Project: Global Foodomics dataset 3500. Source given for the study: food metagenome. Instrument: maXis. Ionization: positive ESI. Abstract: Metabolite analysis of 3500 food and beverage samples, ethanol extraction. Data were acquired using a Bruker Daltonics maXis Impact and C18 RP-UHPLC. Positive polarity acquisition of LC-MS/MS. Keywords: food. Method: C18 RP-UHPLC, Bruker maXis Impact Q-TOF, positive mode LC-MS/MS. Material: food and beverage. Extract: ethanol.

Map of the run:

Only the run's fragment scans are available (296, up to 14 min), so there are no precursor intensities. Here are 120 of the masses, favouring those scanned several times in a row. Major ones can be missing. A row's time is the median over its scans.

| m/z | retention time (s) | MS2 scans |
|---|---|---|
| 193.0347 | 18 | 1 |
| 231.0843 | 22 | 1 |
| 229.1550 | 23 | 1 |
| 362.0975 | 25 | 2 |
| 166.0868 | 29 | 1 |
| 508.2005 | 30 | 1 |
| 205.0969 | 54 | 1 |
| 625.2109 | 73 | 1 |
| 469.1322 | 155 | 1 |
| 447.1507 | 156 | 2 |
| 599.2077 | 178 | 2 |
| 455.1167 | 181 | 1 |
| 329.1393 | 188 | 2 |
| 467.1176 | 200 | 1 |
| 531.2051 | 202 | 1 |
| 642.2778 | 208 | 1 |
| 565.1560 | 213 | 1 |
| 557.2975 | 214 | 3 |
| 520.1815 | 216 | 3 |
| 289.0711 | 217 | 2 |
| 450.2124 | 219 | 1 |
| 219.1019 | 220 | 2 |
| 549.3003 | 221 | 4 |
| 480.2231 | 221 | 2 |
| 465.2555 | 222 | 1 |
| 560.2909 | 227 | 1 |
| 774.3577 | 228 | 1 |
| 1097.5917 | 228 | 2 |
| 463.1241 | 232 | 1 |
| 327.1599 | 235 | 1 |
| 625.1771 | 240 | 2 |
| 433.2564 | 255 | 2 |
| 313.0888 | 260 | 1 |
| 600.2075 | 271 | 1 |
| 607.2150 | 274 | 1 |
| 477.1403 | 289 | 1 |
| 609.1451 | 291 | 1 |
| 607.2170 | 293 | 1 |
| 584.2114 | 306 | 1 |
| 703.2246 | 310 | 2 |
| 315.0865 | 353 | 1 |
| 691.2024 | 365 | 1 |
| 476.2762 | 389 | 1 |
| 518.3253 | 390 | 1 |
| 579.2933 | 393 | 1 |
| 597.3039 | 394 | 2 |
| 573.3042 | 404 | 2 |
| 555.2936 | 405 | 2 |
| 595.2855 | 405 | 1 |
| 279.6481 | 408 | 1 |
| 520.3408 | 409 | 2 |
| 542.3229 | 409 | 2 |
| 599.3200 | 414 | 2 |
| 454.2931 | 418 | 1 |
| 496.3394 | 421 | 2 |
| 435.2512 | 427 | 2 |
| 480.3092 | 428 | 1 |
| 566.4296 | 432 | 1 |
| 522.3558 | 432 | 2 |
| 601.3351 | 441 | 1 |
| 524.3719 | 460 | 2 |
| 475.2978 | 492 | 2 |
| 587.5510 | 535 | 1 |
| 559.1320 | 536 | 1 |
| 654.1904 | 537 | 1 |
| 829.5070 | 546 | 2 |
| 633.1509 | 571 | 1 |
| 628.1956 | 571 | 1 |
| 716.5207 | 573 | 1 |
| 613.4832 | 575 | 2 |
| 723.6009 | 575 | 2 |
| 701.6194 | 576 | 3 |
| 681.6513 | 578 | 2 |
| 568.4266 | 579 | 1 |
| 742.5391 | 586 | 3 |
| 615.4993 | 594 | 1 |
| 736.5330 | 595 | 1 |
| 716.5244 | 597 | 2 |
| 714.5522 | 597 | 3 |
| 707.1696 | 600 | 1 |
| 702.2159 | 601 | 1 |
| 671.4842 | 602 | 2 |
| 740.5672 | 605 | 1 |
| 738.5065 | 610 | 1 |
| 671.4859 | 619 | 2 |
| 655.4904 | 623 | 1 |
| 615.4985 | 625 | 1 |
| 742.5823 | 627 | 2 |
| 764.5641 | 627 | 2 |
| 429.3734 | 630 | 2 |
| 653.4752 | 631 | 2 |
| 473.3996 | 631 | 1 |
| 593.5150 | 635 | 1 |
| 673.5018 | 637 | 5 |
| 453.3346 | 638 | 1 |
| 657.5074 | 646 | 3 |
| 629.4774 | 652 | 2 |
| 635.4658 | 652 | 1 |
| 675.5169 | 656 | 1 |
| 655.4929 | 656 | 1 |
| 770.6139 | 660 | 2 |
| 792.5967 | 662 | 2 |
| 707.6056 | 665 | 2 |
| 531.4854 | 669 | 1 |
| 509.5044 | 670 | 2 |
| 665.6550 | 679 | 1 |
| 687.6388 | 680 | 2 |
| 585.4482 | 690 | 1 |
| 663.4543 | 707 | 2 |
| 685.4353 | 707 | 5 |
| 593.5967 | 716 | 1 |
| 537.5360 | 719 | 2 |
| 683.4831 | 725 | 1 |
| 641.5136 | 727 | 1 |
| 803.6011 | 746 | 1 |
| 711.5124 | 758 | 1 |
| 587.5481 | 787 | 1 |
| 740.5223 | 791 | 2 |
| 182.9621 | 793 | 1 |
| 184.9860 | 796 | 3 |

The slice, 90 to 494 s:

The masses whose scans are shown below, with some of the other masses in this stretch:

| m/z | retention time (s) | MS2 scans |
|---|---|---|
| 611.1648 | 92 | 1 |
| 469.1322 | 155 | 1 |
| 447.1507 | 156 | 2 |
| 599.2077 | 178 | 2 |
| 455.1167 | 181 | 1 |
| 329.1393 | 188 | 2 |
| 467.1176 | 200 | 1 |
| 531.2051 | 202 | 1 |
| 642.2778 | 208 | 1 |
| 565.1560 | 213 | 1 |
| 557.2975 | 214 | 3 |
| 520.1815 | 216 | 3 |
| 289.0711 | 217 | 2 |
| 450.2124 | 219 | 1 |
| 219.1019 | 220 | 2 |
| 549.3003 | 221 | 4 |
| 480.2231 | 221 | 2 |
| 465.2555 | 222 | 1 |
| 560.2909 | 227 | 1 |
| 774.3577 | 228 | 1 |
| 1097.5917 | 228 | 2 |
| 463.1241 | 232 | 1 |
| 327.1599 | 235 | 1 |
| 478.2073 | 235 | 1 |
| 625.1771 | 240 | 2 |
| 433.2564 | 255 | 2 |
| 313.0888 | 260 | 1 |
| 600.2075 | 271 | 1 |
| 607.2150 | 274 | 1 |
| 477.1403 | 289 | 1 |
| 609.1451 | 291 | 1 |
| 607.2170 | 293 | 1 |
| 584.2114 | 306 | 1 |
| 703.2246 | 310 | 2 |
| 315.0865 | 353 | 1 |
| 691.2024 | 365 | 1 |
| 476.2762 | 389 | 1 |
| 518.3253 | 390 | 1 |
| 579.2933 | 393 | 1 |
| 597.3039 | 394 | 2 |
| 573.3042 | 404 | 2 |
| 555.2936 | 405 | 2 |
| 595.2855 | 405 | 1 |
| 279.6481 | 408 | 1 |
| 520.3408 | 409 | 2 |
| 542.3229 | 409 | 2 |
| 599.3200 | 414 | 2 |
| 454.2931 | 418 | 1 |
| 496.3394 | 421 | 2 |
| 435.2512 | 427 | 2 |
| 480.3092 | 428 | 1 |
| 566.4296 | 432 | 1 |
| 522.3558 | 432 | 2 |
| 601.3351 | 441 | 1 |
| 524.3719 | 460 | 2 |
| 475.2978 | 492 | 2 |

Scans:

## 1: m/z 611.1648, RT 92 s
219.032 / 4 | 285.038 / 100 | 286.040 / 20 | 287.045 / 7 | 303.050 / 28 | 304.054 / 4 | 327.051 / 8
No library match. Tentative formulas, best first: C31H28N2NaO10+ 0.29.

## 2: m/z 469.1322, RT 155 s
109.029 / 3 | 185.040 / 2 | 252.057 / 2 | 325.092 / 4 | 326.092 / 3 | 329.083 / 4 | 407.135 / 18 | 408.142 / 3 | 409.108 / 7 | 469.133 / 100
Composition C19H26NaO12+; not identified further. Another ion of the same compound would help confirm this.

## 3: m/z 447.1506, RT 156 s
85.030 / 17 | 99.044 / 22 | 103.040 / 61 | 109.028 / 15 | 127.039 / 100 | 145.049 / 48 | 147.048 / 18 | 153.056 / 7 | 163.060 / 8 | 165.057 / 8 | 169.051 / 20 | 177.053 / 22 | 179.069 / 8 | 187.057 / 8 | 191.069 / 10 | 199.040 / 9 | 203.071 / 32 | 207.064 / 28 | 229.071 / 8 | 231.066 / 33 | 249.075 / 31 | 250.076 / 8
[M+H]+ of C19H26O12; a weak lead is COc1cc(OC2OC(COC(=O)CC(C)(O)CC(=O)O)C(O)C(O)C2O)ccc1O or something close to it. Estimated probability 0.51.
Ranked candidates for C19H26O12 [M+H]+:
  COc1cc(OC2OC(COC(=O)CC(C)(O)CC(=O)O)C(O)C(O)C2O)ccc1O: 23%
  not listed: 77%
Peak assignments:
  99.044 C5H7O2+
  109.028 C6H5O2+
  127.039 C6H7O3+
  145.049 C6H9O4+
  163.060 C6H11O5+
  169.051 C8H9O4+
  199.040 C12H7O3+
  203.071 C12H11O3+
  229.071 C10H13O6+
  231.066 C13H11O4+

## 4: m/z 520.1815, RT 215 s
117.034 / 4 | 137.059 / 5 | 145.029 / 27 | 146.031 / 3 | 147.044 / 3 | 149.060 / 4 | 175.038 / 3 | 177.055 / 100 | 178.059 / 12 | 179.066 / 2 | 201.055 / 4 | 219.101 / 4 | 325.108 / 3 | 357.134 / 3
Composition C25H30NO11+; not identified further. Estimated probability 0.97.
Peak assignments:
  137.059 C8H9O2+
  145.029 C9H5O2+
  177.055 C10H9O3+
  201.055 C12H9O3+
  219.101 C13H15O3+

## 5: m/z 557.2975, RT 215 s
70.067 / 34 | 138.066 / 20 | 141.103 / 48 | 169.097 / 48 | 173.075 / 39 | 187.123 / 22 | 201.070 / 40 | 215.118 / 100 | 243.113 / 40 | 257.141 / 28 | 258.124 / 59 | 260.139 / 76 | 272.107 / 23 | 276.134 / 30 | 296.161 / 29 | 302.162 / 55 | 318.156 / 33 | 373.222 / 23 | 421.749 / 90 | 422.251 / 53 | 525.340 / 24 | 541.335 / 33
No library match. No formula scored well. Small ions: 169.097 C8H13N2O2+, 141.103 C7H13N2O+, 138.066 C6H8N3O+.

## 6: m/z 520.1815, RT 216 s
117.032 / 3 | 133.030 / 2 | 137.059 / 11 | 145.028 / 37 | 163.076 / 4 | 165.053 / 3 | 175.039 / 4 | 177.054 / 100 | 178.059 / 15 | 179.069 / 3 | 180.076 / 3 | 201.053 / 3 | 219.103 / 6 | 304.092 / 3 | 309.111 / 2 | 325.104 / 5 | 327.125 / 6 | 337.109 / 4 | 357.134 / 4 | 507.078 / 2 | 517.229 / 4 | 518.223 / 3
Composition C25H30NO11+; not identified further. Estimated probability 0.97.
Peak assignments:
  145.028 C9H5O2+
  177.054 C10H9O3+
  327.125 C19H19O5+
  337.109 C20H17O5+
  357.134 C20H21O6+

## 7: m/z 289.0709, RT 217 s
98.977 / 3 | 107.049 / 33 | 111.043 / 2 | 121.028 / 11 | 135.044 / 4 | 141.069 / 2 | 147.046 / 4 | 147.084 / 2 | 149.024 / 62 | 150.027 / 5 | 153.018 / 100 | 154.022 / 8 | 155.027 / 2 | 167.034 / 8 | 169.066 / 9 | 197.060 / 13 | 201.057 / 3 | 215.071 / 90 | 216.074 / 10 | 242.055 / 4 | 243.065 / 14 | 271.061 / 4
[M+H]+, C15H12O6, Oc1ccc(C2Oc3cc(O)cc(O)c3C(=O)C2O)cc1, Dihydrokaempferol [level 2].
Peak assignments:
  107.049 C7H7O+
  121.028 C7H5O2+
  135.044 C8H7O2+
  149.024 C8H5O3+
  153.018 C7H5O4+
  167.034 C8H7O4+
  169.066 C12H9O+
  197.060 C13H9O2+ (C2H4O4 lost)
  215.071 C13H11O3+ (C2H2O3 lost)
  271.061 C15H11O5+ (H2O lost)

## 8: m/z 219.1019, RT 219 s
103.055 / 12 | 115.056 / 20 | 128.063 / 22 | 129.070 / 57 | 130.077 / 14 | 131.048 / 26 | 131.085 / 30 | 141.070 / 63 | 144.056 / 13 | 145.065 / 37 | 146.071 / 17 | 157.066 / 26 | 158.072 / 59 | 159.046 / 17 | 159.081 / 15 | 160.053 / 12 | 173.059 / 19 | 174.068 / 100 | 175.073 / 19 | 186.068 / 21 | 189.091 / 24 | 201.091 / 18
Composition C13H15O3+; not identified further. Estimated probability 1.00.
Peak assignments:
  103.055 C8H7+
  128.063 C10H8+•
  129.070 C10H9+ (C3H6O3 lost)
  130.077 C10H10+•
  131.085 C10H11+ (C3H4O3 lost)
  141.070 C11H9+ (C2H6O3 lost)
  145.065 C10H9O+ (C3H6O2 lost)
  158.072 C11H10O+•
  159.081 C11H11O+ (C2H4O2 lost)
  173.059 C11H9O2+ (C2H6O lost)
  174.068 C11H10O2+•
  186.068 C12H10O2+•
  189.091 C12H13O2+ (CH2O lost)
  201.091 C13H13O2+ (H2O lost)

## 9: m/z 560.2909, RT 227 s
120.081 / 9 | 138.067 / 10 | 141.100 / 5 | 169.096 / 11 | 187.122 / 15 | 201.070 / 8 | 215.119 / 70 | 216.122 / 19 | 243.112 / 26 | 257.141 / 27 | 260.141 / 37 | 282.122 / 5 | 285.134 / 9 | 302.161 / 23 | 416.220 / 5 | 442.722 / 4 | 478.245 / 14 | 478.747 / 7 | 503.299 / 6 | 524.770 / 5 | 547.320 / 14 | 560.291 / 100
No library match. No formula scored well. Small ions: 138.067 C6H8N3O+, 120.081 C8H10N+.

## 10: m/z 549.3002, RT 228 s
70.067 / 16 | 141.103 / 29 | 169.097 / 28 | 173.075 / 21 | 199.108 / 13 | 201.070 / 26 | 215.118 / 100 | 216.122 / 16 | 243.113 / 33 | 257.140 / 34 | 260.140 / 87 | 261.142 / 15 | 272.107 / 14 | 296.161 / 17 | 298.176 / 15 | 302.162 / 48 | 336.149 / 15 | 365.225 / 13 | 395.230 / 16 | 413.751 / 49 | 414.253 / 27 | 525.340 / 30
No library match. No formula scored well. Small ions: 169.097 C8H13N2O2+, 141.103 C7H13N2O+.

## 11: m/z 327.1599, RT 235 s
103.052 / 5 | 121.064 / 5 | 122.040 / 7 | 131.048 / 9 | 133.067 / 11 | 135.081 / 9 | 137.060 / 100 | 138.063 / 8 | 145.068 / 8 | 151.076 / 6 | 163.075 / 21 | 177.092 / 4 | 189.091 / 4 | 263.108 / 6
Composition C20H23O4+; not identified further. This scan alone may not settle the call. Estimated probability 0.92.
Peak assignments:
  135.081 C9H11O+
  137.060 C8H9O2+
  151.076 C9H11O2+
  163.075 C10H11O2+
  189.091 C12H13O2+
  263.108 C18H15O2+

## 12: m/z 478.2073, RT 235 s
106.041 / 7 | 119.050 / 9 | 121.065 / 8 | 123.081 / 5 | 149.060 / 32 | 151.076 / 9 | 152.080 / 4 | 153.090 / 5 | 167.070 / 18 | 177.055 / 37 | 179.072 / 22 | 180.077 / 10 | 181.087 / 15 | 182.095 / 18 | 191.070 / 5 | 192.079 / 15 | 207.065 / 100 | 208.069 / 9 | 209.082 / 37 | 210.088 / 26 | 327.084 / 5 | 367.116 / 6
Best ion formula, uncertain: C24H32NO9+. Estimated probability 0.80.
Peak assignments:
  119.050 C8H7O+
  121.065 C8H9O+
  123.081 C8H11O+
  149.060 C9H9O2+
  151.076 C9H11O2+
  167.070 C9H11O3+
  177.055 C10H9O3+
  179.072 C10H11O3+
  181.087 C10H13O3+
  191.070 C11H11O3+
  192.079 C11H12O3+•
  207.065 C11H11O4+
  209.082 C11H13O4+

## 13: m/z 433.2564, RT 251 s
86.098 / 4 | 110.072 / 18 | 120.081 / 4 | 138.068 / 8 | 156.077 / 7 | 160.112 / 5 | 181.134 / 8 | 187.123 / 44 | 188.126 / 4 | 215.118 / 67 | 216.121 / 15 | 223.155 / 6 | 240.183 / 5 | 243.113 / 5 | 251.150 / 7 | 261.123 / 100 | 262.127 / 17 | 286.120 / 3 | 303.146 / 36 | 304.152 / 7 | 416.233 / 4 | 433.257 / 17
Likely formula C21H32N6O4 ([M+H]+, ion C21H33N6O4+). Estimated probability 0.91.
Peak assignments:
  110.072 C5H8N3+
  120.081 C8H10N+
  156.077 C6H10N3O2+
  160.112 C11H14N+
  181.134 C10H17N2O+
  187.123 C12H15N2+
  215.118 C13H15N2O+
  223.155 C11H19N4O+
  240.183 C11H22N5O+
  243.113 C14H15N2O2+
  261.123 C14H17N2O3+
  303.146 C15H19N4O3+
  433.257 C21H33N6O4+ precursor

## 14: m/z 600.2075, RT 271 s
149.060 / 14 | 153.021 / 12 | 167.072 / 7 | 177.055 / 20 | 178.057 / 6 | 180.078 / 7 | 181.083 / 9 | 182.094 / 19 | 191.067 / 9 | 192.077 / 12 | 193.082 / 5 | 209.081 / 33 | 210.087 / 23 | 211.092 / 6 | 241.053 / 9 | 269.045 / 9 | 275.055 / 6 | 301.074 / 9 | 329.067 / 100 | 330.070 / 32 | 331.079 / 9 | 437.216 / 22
Likely formula C30H30O12 ([M+NH4]+, ion C30H34NO12+). Estimated probability 0.90.
Ranked candidates for C30H30O12 [M+NH4]+:
  COc1cc(C(OC)C(COC(C)=O)Oc2c(OC)cc(-c3cc(=O)c4c(O)cc(O)cc4o3)cc2OC)ccc1O: 11%
  not listed: 89%
Peak assignments:
  149.060 C9H9O2+
  167.072 C9H11O3+
  177.055 C10H9O3+
  182.094 C10H14O3+•
  209.081 C11H13O4+
  269.045 C15H9O5+
  275.055 C14H11O6+
  329.067 C17H13O7+

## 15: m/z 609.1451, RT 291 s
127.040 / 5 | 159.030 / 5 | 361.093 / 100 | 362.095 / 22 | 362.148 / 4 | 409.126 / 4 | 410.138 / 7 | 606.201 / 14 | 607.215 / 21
Best ion formula, uncertain: C27H29O16+. Estimated probability 0.59.
Peak assignments:
  127.040 C6H7O3+
  159.030 C6H7O5+
  361.093 C18H17O8+

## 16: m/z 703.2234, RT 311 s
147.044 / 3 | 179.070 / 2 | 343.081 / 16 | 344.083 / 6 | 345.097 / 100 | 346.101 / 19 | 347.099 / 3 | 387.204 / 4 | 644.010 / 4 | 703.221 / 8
Likely formula C34H38O16 ([M+H]+, ion C34H39O16+). Estimated probability 0.85.
Peak assignments:
  343.081 C18H15O7+
  345.097 C18H17O7+
  703.221 C34H39O16+ precursor

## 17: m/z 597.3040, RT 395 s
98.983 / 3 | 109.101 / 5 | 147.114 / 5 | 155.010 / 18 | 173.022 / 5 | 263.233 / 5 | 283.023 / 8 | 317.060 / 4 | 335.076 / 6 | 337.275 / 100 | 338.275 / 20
Tentatively the lipid LPI 18:2 (C27H49O12P, [M+H]+). Estimated probability 0.66.
Peak assignments:
  109.101 C8H13+
  155.010 C3H8O5P+
  173.022 C3H10O6P+
  283.023 C8H12O9P+
  335.076 C9H20O11P+
  337.275 C21H37O3+

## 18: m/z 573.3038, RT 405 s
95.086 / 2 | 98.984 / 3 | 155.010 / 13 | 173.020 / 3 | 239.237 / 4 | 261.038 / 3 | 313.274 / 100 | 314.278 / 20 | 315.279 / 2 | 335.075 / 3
Probably LPI 16:0, C25H49O12P, as [M+H]+. Estimated probability 0.90.
Peak assignments:
  155.010 C3H8O5P+
  313.274 C19H37O3+

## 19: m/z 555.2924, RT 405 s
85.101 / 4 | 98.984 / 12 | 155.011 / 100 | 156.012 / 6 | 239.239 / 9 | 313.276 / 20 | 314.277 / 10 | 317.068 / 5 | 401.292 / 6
Probably LPI 16:0, C25H49O12P, as [M+H-H2O]+. Estimated probability 0.74.
Peak assignments:
  98.984 H4O4P+
  155.011 C3H8O5P+
  313.276 C19H37O3+
  401.292 C22H41O6+

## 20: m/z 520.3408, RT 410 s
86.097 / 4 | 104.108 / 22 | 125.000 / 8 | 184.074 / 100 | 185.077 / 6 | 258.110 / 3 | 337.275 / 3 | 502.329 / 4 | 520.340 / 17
Level 3: LPC 18:2 | C26H50NO7P | [M+H]+.
Peak assignments:
  104.108 C5H14NO+
  125.000 C2H6O4P+
  184.074 C5H15NO4P+
  520.340 C26H51NO7P+ precursor

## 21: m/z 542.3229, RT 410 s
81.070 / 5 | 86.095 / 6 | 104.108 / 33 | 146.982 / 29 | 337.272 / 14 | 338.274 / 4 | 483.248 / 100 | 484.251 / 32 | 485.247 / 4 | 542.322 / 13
Comes out with scan 20, and together they fit one molecule, C26H50NO7P, as [M+H]+ there and [M+Na]+ here. The ion is then C26H50NNaO7P+.
Peak assignments:
  81.070 C6H9+
  104.108 C5H14NO+
  146.982 C2H5NaO4P+
  337.272 C19H38NaO3+
  483.248 C23H41NaO7P+ (C3H9N lost)
  542.322 C26H50NNaO7P+ precursor

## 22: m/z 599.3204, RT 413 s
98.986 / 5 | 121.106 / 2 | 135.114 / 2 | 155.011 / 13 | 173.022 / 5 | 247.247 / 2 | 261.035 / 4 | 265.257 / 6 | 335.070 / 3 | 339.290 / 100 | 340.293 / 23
Probably LPI 18:1, C27H51O12P, as [M+H]+. This scan alone may not settle the call. Estimated probability 0.88.
Peak assignments:
  155.011 C3H8O5P+
  173.022 C3H10O6P+
  339.290 C21H39O3+

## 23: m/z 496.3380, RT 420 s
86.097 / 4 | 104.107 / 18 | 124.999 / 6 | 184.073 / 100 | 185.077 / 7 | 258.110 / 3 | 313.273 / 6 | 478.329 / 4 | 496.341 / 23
lysophosphatidylcholine; LPC 16:0; C24H50NO7P; [M+H]+.
Peak assignments:
  104.107 C5H14NO+
  124.999 C2H6O4P+
  184.073 C5H15NO4P+
  478.329 C24H49NO6P+ (H2O lost)
  496.341 C24H51NO7P+ precursor

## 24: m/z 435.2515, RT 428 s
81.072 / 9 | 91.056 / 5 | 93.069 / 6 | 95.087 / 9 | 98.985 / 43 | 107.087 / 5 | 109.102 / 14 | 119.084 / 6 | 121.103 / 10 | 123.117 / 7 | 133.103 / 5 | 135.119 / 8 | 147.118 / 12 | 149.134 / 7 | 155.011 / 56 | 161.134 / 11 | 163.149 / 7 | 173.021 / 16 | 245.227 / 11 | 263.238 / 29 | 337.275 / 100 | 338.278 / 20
Tentatively the lipid LPA 18:2 (C21H39O7P, [M+H]+). Estimated probability 0.58.
Peak assignments:
  93.069 C7H9+
  98.985 H4O4P+
  109.102 C8H13+
  123.117 C9H15+
  147.118 C11H15+
  155.011 C3H8O5P+
  163.149 C12H19+
  173.021 C3H10O6P+
  245.227 C18H29+
  263.238 C18H31O+
  337.275 C21H37O3+ (H3PO4 lost)

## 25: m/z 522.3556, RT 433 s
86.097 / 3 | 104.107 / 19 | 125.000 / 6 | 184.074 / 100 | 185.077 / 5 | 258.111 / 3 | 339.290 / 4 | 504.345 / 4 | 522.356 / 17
Fragments are those of a lysophosphatidylcholine. Mass fits LPC 18:1, C26H52NO7P, as [M+H]+. The chain is known only by its carbons and double bonds.
Peak assignments:
  104.107 C5H14NO+
  125.000 C2H6O4P+
  184.074 C5H15NO4P+
  522.356 C26H53NO7P+ precursor

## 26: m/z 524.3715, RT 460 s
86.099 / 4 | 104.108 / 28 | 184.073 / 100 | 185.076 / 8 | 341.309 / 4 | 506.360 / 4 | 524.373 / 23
Lipid: LPC 18:0 (C26H54NO7P, [M+H]+).
Peak assignments:
  104.108 C5H14NO+
  184.073 C5H15NO4P+
  524.373 C26H55NO7P+ precursor

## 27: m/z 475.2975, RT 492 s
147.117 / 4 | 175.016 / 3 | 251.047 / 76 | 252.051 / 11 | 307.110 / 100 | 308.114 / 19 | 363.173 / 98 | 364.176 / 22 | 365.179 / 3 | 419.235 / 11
Likely formula C28H43O4P ([M+H]+, ion C28H44O4P+). Estimated probability 0.90.
Peak assignments:
  251.047 C12H12O4P+
  307.110 C16H20O4P+
  363.173 C20H28O4P+
  419.235 C24H36O4P+ (C4H8 lost)

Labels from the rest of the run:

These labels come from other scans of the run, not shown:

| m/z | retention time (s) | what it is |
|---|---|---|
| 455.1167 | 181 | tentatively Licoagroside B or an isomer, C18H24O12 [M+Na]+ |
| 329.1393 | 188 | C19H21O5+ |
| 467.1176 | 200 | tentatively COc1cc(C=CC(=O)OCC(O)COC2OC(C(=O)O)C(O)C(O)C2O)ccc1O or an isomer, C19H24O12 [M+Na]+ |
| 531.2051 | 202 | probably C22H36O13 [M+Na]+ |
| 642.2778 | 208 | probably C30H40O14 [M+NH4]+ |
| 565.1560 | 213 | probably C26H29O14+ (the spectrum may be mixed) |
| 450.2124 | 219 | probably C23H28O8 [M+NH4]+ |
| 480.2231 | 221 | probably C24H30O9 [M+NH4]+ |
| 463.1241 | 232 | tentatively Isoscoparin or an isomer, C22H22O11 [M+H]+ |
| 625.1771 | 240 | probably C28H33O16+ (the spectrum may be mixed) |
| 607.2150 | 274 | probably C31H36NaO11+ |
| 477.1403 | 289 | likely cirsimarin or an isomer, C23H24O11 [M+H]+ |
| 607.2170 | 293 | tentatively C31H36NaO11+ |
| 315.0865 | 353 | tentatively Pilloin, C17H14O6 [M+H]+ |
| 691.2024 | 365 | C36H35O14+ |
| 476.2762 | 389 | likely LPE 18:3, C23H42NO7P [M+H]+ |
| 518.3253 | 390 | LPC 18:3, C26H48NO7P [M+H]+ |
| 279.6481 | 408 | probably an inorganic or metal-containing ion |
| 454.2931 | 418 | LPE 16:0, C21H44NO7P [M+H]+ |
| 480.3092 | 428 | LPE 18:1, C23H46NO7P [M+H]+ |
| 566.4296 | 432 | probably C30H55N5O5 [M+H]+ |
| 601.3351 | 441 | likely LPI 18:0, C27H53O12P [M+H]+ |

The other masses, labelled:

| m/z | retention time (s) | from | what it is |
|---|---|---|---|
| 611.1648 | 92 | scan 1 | unknown |
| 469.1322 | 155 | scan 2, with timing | probably [M+Na]+ of the molecule that gives 447.1507 (C19H26O12) |
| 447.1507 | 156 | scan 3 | tentatively COc1cc(OC2OC(COC(=O)CC(C)(O)CC(=O)O)C(O)C(O)C2O)ccc1O or an isomer, C19H26O12 [M+H]+ |
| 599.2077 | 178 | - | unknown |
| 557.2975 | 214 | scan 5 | unknown |
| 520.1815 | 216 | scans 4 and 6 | C25H30NO11+ |
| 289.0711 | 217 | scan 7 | putatively Dihydrokaempferol, C15H12O6 [M+H]+ |
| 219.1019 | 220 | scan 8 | C13H15O3+ |
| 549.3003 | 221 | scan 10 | unknown |
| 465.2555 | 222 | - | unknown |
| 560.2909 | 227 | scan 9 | unknown |
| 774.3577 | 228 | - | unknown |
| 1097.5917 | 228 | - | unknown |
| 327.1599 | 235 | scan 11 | probably C20H23O4+ |
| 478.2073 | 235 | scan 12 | tentatively C24H32NO9+ |
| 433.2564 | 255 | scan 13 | probably C21H32N6O4 [M+H]+ |
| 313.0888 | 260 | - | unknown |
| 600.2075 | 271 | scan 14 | probably C30H30O12 [M+NH4]+ |
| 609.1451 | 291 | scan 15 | tentatively C27H29O16+ |
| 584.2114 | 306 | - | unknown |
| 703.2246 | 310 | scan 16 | probably C34H38O16 [M+H]+ |
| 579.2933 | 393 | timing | probably [M+H-H2O]+ of the molecule that gives 597.3039 (tentatively LPI 18:2) |
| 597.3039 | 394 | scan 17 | tentatively LPI 18:2, C27H49O12P [M+H]+ |
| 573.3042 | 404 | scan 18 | likely LPI 16:0, C25H49O12P [M+H]+ |
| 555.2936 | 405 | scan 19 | likely LPI 16:0, C25H49O12P [M+H-H2O]+ |
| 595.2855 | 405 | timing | probably [M+Na]+ of the molecule that gives 573.3042 (likely LPI 16:0) |
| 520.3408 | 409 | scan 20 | LPC 18:2, C26H50NO7P [M+H]+ |
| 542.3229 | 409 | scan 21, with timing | probably [M+Na]+ of the molecule that gives 520.3408 (LPC 18:2) |
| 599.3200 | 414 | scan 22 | likely LPI 18:1, C27H51O12P [M+H]+ |
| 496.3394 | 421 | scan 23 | LPC 16:0, C24H50NO7P [M+H]+ |
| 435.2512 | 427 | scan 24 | tentatively LPA 18:2, C21H39O7P [M+H]+ |
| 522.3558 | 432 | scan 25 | LPC 18:1, C26H52NO7P [M+H]+ |
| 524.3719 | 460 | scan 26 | LPC 18:0, C26H54NO7P [M+H]+ |
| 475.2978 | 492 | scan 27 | probably C28H43O4P [M+H]+ |

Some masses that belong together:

- At 156 s, 2 masses probably come from one molecule, tentatively COc1cc(OC2OC(COC(=O)CC(C)(O)CC(=O)O)C(O)C(O)C2O)ccc1O or an isomer (C19H26O12): 447.1507 [M+H]+ and 469.1322 [M+Na]+.
- At 394 s, 2 masses probably come from one molecule, tentatively LPI 18:2 (C27H49O12P): 597.3039 [M+H]+ and 579.2933 [M+H-H2O]+.
- At 404 s, 2 masses probably come from one molecule, likely LPI 16:0 (C25H49O12P): 573.3042 [M+H]+ and 595.2855 [M+Na]+.
- At 409 s, 2 masses probably come from one molecule, LPC 18:2 (C26H50NO7P): 520.3408 [M+H]+ and 542.3229 [M+Na]+.